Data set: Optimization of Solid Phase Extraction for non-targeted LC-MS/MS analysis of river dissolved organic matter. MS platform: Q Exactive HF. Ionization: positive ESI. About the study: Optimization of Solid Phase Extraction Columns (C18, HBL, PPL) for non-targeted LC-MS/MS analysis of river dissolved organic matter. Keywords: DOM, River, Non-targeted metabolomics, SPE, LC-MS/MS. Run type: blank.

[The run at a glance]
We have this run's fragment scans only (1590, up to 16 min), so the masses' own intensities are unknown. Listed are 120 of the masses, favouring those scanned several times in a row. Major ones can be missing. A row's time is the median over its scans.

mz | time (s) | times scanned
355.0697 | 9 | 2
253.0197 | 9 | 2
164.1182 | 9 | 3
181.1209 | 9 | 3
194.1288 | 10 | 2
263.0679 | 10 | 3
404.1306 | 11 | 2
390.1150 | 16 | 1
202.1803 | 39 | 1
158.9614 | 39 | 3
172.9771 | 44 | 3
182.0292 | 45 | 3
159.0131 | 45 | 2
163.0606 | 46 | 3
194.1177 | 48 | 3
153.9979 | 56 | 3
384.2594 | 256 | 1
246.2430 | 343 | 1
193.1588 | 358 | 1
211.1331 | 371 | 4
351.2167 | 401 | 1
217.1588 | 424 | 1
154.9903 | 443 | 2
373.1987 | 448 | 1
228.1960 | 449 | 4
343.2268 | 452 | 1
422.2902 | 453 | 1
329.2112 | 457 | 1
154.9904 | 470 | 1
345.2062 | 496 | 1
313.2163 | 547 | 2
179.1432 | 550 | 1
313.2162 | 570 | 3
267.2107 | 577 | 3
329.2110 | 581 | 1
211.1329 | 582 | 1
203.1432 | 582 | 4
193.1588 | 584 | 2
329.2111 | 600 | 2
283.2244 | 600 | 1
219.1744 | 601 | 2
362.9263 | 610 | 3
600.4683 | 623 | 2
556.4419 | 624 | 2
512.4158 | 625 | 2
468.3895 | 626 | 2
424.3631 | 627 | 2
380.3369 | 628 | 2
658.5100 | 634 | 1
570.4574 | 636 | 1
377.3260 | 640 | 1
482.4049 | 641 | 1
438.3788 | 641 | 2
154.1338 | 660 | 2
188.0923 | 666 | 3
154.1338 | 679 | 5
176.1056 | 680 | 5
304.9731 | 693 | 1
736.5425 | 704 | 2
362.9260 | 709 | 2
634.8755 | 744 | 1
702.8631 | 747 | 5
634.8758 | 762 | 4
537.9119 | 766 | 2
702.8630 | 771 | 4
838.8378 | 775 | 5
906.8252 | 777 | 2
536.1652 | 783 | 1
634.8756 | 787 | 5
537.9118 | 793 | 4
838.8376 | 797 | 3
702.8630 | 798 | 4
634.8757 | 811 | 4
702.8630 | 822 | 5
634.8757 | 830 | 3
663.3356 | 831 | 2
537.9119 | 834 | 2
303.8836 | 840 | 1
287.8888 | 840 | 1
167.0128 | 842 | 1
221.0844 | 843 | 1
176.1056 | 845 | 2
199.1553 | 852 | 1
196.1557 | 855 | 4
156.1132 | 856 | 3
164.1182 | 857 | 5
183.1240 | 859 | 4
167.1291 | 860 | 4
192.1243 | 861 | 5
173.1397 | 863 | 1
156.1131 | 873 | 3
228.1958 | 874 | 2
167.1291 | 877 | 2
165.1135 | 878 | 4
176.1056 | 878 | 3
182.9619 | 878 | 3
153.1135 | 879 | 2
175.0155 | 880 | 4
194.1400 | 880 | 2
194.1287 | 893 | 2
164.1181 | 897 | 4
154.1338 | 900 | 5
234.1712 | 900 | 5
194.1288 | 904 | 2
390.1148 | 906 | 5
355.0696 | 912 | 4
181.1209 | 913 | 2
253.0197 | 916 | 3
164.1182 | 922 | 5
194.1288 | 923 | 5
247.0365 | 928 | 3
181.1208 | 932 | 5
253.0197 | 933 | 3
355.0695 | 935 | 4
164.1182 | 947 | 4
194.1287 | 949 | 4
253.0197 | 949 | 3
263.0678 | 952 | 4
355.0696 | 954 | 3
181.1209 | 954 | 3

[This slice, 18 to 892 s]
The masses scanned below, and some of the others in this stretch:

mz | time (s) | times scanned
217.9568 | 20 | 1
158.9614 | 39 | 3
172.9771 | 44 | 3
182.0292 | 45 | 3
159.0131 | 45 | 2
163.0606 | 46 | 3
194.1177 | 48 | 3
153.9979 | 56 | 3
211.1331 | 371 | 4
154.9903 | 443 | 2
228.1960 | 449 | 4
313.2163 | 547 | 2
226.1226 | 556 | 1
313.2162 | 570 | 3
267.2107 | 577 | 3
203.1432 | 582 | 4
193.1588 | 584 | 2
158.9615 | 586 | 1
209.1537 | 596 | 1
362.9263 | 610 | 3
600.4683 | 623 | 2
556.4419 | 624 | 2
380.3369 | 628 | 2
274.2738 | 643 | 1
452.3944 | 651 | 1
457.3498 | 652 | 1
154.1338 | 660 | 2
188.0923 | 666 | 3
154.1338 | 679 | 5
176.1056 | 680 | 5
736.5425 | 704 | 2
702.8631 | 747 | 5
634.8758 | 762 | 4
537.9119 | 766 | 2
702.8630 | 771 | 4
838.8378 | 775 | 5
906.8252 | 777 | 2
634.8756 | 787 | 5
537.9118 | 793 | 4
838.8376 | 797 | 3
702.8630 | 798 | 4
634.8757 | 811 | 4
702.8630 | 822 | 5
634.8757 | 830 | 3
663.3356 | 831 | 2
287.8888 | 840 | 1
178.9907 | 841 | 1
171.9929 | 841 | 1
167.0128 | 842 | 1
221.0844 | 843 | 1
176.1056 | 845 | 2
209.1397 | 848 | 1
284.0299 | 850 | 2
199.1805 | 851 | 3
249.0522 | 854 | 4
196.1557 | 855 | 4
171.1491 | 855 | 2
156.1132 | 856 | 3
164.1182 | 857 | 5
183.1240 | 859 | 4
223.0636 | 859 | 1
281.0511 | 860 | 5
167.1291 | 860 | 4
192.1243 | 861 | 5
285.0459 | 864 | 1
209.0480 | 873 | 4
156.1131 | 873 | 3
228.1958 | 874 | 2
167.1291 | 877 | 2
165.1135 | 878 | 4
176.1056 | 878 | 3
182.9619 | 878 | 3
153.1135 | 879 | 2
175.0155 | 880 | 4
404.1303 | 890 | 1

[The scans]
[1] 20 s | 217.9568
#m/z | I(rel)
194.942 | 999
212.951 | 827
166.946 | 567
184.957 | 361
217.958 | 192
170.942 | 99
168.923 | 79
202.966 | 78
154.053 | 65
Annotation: Likely inorganic or metal-containing ion. Estimated probability 0.80.

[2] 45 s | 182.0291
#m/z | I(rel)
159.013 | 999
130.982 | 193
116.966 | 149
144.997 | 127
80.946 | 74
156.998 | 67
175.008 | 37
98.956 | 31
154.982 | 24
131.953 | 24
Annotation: Likely inorganic or metal-containing ion. A better scan would help confirm this. Estimated probability 0.78.

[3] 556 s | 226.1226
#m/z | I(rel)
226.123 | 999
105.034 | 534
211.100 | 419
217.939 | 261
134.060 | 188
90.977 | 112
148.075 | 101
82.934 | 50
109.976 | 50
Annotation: Neutral losses: C6H6 to 148.075. Assigned product ions: 148.075 C9H10NO+, 134.060 C8H8NO+, 105.034 C7H5O+. Tentatively [4-(dimethylamino)phenyl]-phenylmethanone, CN(C)c1ccc(C(=O)c2ccccc2)cc1 (C15H15NO, [M+H]+). Estimated probability 0.69. Likely class: Benzene and substituted derivatives.
Chance of each structure for C15H15NO [M+H]+: [4-(dimethylamino)phenyl]-phenylmethanone, CN(C)c1ccc(C(=O)c2ccccc2)cc1 (0.69); not listed (0.31)

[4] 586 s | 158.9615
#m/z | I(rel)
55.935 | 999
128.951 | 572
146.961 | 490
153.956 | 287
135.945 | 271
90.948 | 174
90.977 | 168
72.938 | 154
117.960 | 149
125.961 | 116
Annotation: Likely salt cluster ion. Estimated probability 0.80.

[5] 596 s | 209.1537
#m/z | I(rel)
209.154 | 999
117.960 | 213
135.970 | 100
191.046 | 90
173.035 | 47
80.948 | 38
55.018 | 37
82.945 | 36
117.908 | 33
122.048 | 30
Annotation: Best ion formula, uncertain: C13H21O2+. The call may need more than this one scan.

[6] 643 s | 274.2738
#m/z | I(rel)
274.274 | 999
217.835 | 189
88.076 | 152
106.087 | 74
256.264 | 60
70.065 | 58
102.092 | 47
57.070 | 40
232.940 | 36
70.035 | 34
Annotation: Neutral losses: H2O to 256.264. Fragments: 106.087 C4H12NO2+, 88.076 C4H10NO+. Composition C16H36NO2+; not identified further. Estimated probability 0.92.

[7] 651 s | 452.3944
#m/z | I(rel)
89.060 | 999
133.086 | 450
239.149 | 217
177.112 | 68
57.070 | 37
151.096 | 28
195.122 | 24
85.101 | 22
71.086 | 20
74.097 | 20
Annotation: Likely CCCCCCCCCCCCCCOCCOCCOCCOCCOCCO or a close isomer (C24H50O6, [M+NH4]+). Estimated probability 0.75.

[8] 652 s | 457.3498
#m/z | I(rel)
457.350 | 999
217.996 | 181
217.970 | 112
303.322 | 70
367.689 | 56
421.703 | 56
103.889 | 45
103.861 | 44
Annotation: Appears at about the same time as scan 7, and the two masses fit one molecule, C24H50O6, as [M+NH4]+ there and [M+Na]+ here. The ion is then C24H50NaO6+.

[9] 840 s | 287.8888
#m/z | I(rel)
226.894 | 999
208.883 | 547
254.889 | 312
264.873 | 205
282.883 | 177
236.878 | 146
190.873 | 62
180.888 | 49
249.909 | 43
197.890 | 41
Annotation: Likely inorganic or metal-containing ion. Estimated probability 0.80.

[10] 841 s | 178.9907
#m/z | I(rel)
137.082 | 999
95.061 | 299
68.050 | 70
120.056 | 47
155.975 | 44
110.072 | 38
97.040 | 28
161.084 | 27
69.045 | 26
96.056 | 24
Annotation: Likely inorganic or metal-containing ion. A better scan would help confirm this. Estimated probability 0.78.

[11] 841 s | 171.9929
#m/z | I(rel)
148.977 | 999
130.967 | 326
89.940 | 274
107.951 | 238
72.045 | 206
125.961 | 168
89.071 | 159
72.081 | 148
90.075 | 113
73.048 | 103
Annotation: Probably not a sample metabolite as such: iron adduct ion, FeC4H8N2O2+. Estimated probability 0.82.

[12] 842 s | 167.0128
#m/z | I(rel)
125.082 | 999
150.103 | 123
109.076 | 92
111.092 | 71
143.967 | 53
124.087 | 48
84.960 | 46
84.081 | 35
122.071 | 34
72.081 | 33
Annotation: Likely inorganic or metal-containing ion. A better scan would help confirm this. Estimated probability 0.78.

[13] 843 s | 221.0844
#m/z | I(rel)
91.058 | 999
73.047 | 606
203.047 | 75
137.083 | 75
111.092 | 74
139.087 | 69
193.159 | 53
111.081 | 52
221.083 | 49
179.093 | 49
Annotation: Likely metal adduct ion. Estimated probability 0.97.

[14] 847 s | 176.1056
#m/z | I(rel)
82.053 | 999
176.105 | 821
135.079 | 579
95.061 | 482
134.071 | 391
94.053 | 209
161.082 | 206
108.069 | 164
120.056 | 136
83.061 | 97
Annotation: Low-mass fragments fit 161.082 C8H9N4+, 134.071 C7H8N3+, 120.056 C6H6N3+. No confident formula. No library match.

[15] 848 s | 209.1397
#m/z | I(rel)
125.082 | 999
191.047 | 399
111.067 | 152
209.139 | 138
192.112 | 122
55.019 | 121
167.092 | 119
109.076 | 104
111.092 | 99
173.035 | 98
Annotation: Neutral losses: NH3 to 192.112, C3H6 to 167.092. Assigned ions: 192.112 C10H14N3O+, 167.092 C7H11N4O+, 125.082 C5H9N4+, 111.067 C4H7N4+, 109.076 C6H9N2+, 55.019 C3H3O+. Best ion formula, uncertain: C10H17N4O+. Estimated probability 0.51.

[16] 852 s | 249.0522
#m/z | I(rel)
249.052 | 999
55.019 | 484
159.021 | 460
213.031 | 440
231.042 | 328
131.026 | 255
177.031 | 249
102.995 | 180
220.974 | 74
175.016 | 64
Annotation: Neutral losses: H2O to 231.042, 2 H2O to 213.031, C6H10O4 to 102.995. Assigned product ions: 231.042 C9H12O5P+, 213.031 C9H10O4P+, 159.021 C6H8O3P+, 55.019 C3H3O+. Best ion formula, uncertain: C9H14O6P+. Estimated probability 0.79.

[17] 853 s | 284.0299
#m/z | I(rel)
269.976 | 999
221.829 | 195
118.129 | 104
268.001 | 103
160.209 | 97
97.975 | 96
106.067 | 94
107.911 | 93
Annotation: Likely inorganic or metal-containing ion. Estimated probability 0.65.

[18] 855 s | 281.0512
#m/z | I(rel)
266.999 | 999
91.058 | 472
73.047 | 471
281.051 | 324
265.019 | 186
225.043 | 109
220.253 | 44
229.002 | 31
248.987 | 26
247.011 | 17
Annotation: Likely siloxane background ion. Estimated probability 0.95.

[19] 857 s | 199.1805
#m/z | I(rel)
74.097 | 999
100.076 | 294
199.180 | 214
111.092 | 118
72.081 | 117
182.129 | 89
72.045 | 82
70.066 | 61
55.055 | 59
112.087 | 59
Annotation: Assigned product ions: 111.092 C6H11N2+, 100.076 C5H10NO+, 74.097 C4H12N+, 72.081 C4H10N+. Tentatively 3-cyclohexyl-1,1-diethylurea, CCN(CC)C(=O)NC1CCCCC1 (C11H22N2O, [M+H]+). Estimated probability 0.55.
Chance of each structure for C11H22N2O [M+H]+: 3-cyclohexyl-1,1-diethylurea, CCN(CC)C(=O)NC1CCCCC1 (0.55); not listed (0.45)

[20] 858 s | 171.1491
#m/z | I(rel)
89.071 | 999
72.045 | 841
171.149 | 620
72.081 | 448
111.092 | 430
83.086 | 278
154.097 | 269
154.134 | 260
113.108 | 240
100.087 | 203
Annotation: Assigned product ions: 89.071 C3H9N2O+, 72.045 C3H6NO+. Ion C9H19N2O+, likely [M+H]+ of C9H18N2O; structure open. Estimated probability 0.87.

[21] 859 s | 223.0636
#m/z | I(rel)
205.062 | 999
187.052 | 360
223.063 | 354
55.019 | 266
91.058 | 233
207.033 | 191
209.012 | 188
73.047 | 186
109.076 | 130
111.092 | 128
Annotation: Low-mass fragments fit 111.092 C6H11N2+, 109.076 C6H9N2+. No confident formula. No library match.

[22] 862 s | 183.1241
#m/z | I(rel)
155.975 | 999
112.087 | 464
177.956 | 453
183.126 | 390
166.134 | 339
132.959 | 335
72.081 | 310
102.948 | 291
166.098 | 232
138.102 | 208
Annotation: Neutral losses: NH3 to 166.098, CH3NO to 138.102. Composition C8H15N4O+; not identified further. Another ion of the same compound would help confirm this. Estimated probability 0.94.

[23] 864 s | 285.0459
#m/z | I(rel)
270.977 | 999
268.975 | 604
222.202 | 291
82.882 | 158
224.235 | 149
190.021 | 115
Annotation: Likely inorganic or metal-containing ion. A better scan would help confirm this. Estimated probability 0.78.

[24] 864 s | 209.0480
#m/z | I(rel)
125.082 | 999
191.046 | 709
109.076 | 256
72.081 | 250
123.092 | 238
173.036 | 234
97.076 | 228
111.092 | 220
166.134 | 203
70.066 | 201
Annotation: Low-mass fragments fit 109.076 C6H9N2+, 97.076 C5H9N2+. No confident formula. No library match.

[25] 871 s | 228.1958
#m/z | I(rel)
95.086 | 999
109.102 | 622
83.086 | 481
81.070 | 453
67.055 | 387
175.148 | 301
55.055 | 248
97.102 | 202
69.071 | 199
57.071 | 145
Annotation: Fragments: 109.102 C8H13+, 95.086 C7H11+. Ion C13H26NO2+, likely [M+H]+ of C13H25NO2; structure open. Estimated probability 0.83.

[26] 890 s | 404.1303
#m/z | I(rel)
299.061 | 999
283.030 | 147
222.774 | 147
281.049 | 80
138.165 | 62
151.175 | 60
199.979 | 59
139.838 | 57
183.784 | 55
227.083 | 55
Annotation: Likely siloxane background ion. Estimated probability 0.95.

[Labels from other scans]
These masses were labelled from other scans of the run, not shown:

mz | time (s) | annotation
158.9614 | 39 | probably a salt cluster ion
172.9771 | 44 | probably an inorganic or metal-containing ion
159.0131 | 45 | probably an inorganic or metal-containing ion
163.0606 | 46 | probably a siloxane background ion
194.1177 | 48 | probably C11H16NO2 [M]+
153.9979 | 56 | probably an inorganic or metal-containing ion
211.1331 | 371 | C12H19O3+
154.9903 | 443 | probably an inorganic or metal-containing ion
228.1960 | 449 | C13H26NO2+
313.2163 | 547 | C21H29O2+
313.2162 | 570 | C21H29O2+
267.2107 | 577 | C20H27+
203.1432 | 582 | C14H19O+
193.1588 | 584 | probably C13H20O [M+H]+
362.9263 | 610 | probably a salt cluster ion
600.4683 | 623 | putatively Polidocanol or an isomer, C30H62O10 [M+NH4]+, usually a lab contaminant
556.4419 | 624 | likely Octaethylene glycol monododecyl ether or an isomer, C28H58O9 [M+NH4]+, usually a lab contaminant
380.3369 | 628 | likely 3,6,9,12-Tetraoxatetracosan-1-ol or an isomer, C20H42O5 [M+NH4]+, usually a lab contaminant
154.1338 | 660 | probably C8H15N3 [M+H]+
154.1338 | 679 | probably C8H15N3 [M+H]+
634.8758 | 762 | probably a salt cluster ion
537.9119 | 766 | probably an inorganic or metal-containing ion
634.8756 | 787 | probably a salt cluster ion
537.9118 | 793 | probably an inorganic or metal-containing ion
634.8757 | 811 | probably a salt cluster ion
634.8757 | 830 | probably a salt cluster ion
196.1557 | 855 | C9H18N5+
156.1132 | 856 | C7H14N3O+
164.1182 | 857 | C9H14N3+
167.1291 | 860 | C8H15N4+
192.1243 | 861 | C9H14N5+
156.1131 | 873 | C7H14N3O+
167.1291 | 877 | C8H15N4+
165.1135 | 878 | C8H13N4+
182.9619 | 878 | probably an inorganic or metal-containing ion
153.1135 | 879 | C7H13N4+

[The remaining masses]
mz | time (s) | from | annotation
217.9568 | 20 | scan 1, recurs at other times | probably an inorganic or metal-containing ion (perhaps background, or a peak's tail)
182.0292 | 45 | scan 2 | probably an inorganic or metal-containing ion
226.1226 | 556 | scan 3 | tentatively [4-(dimethylamino)phenyl]-phenylmethanone, C15H15NO [M+H]+, usually a lab contaminant
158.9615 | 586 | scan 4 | probably a salt cluster ion
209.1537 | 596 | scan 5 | tentatively C13H21O2+
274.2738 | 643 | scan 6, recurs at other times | C16H36NO2+ (perhaps background, or a peak's tail)
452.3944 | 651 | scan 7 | likely CCCCCCCCCCCCCCOCCOCCOCCOCCOCCO or an isomer, C24H50O6 [M+NH4]+, usually a lab contaminant
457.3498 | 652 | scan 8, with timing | probably [M+Na]+ of the molecule that gives 452.3944 (likely CCCCCCCCCCCCCCOCCOCCOCCOCCOCCO or an isomer), usually a lab contaminant
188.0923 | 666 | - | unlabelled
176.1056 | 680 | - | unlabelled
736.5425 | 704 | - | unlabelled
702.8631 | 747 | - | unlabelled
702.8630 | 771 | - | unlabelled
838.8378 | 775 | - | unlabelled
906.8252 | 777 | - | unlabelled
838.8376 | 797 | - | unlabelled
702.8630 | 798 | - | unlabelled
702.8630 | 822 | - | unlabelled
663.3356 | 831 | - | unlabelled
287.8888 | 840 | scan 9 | probably an inorganic or metal-containing ion
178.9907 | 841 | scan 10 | probably an inorganic or metal-containing ion
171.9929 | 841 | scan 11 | probably an iron adduct ion
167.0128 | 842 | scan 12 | probably an inorganic or metal-containing ion
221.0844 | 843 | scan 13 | probably a metal adduct ion
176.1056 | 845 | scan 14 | unlabelled
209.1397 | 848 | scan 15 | tentatively C10H17N4O+
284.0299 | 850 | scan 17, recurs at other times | probably an inorganic or metal-containing ion (perhaps background, or a peak's tail)
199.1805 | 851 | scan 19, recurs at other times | tentatively 3-cyclohexyl-1,1-diethylurea, C11H22N2O [M+H]+ (perhaps background, or a peak's tail)
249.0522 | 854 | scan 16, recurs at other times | tentatively C9H14O6P+ (perhaps background, or a peak's tail)
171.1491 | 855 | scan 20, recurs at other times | probably C9H18N2O [M+H]+ (perhaps background, or a peak's tail)
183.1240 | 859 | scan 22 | probably C8H15N4O+
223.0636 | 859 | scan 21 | unlabelled
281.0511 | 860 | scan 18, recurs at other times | probably a siloxane background ion (perhaps background, or a peak's tail)
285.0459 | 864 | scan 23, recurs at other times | probably an inorganic or metal-containing ion (perhaps background, or a peak's tail)
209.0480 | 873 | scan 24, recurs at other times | unlabelled (perhaps background, or a peak's tail)
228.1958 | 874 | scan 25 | probably C13H25NO2 [M+H]+
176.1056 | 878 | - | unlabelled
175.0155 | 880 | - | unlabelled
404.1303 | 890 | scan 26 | probably a siloxane background ion

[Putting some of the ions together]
- At 651 s, 2 masses probably come from one molecule, likely CCCCCCCCCCCCCCOCCOCCOCCOCCOCCO or an isomer (C24H50O6), usually a lab contaminant: 452.3944 [M+NH4]+ and 457.3498 [M+Na]+.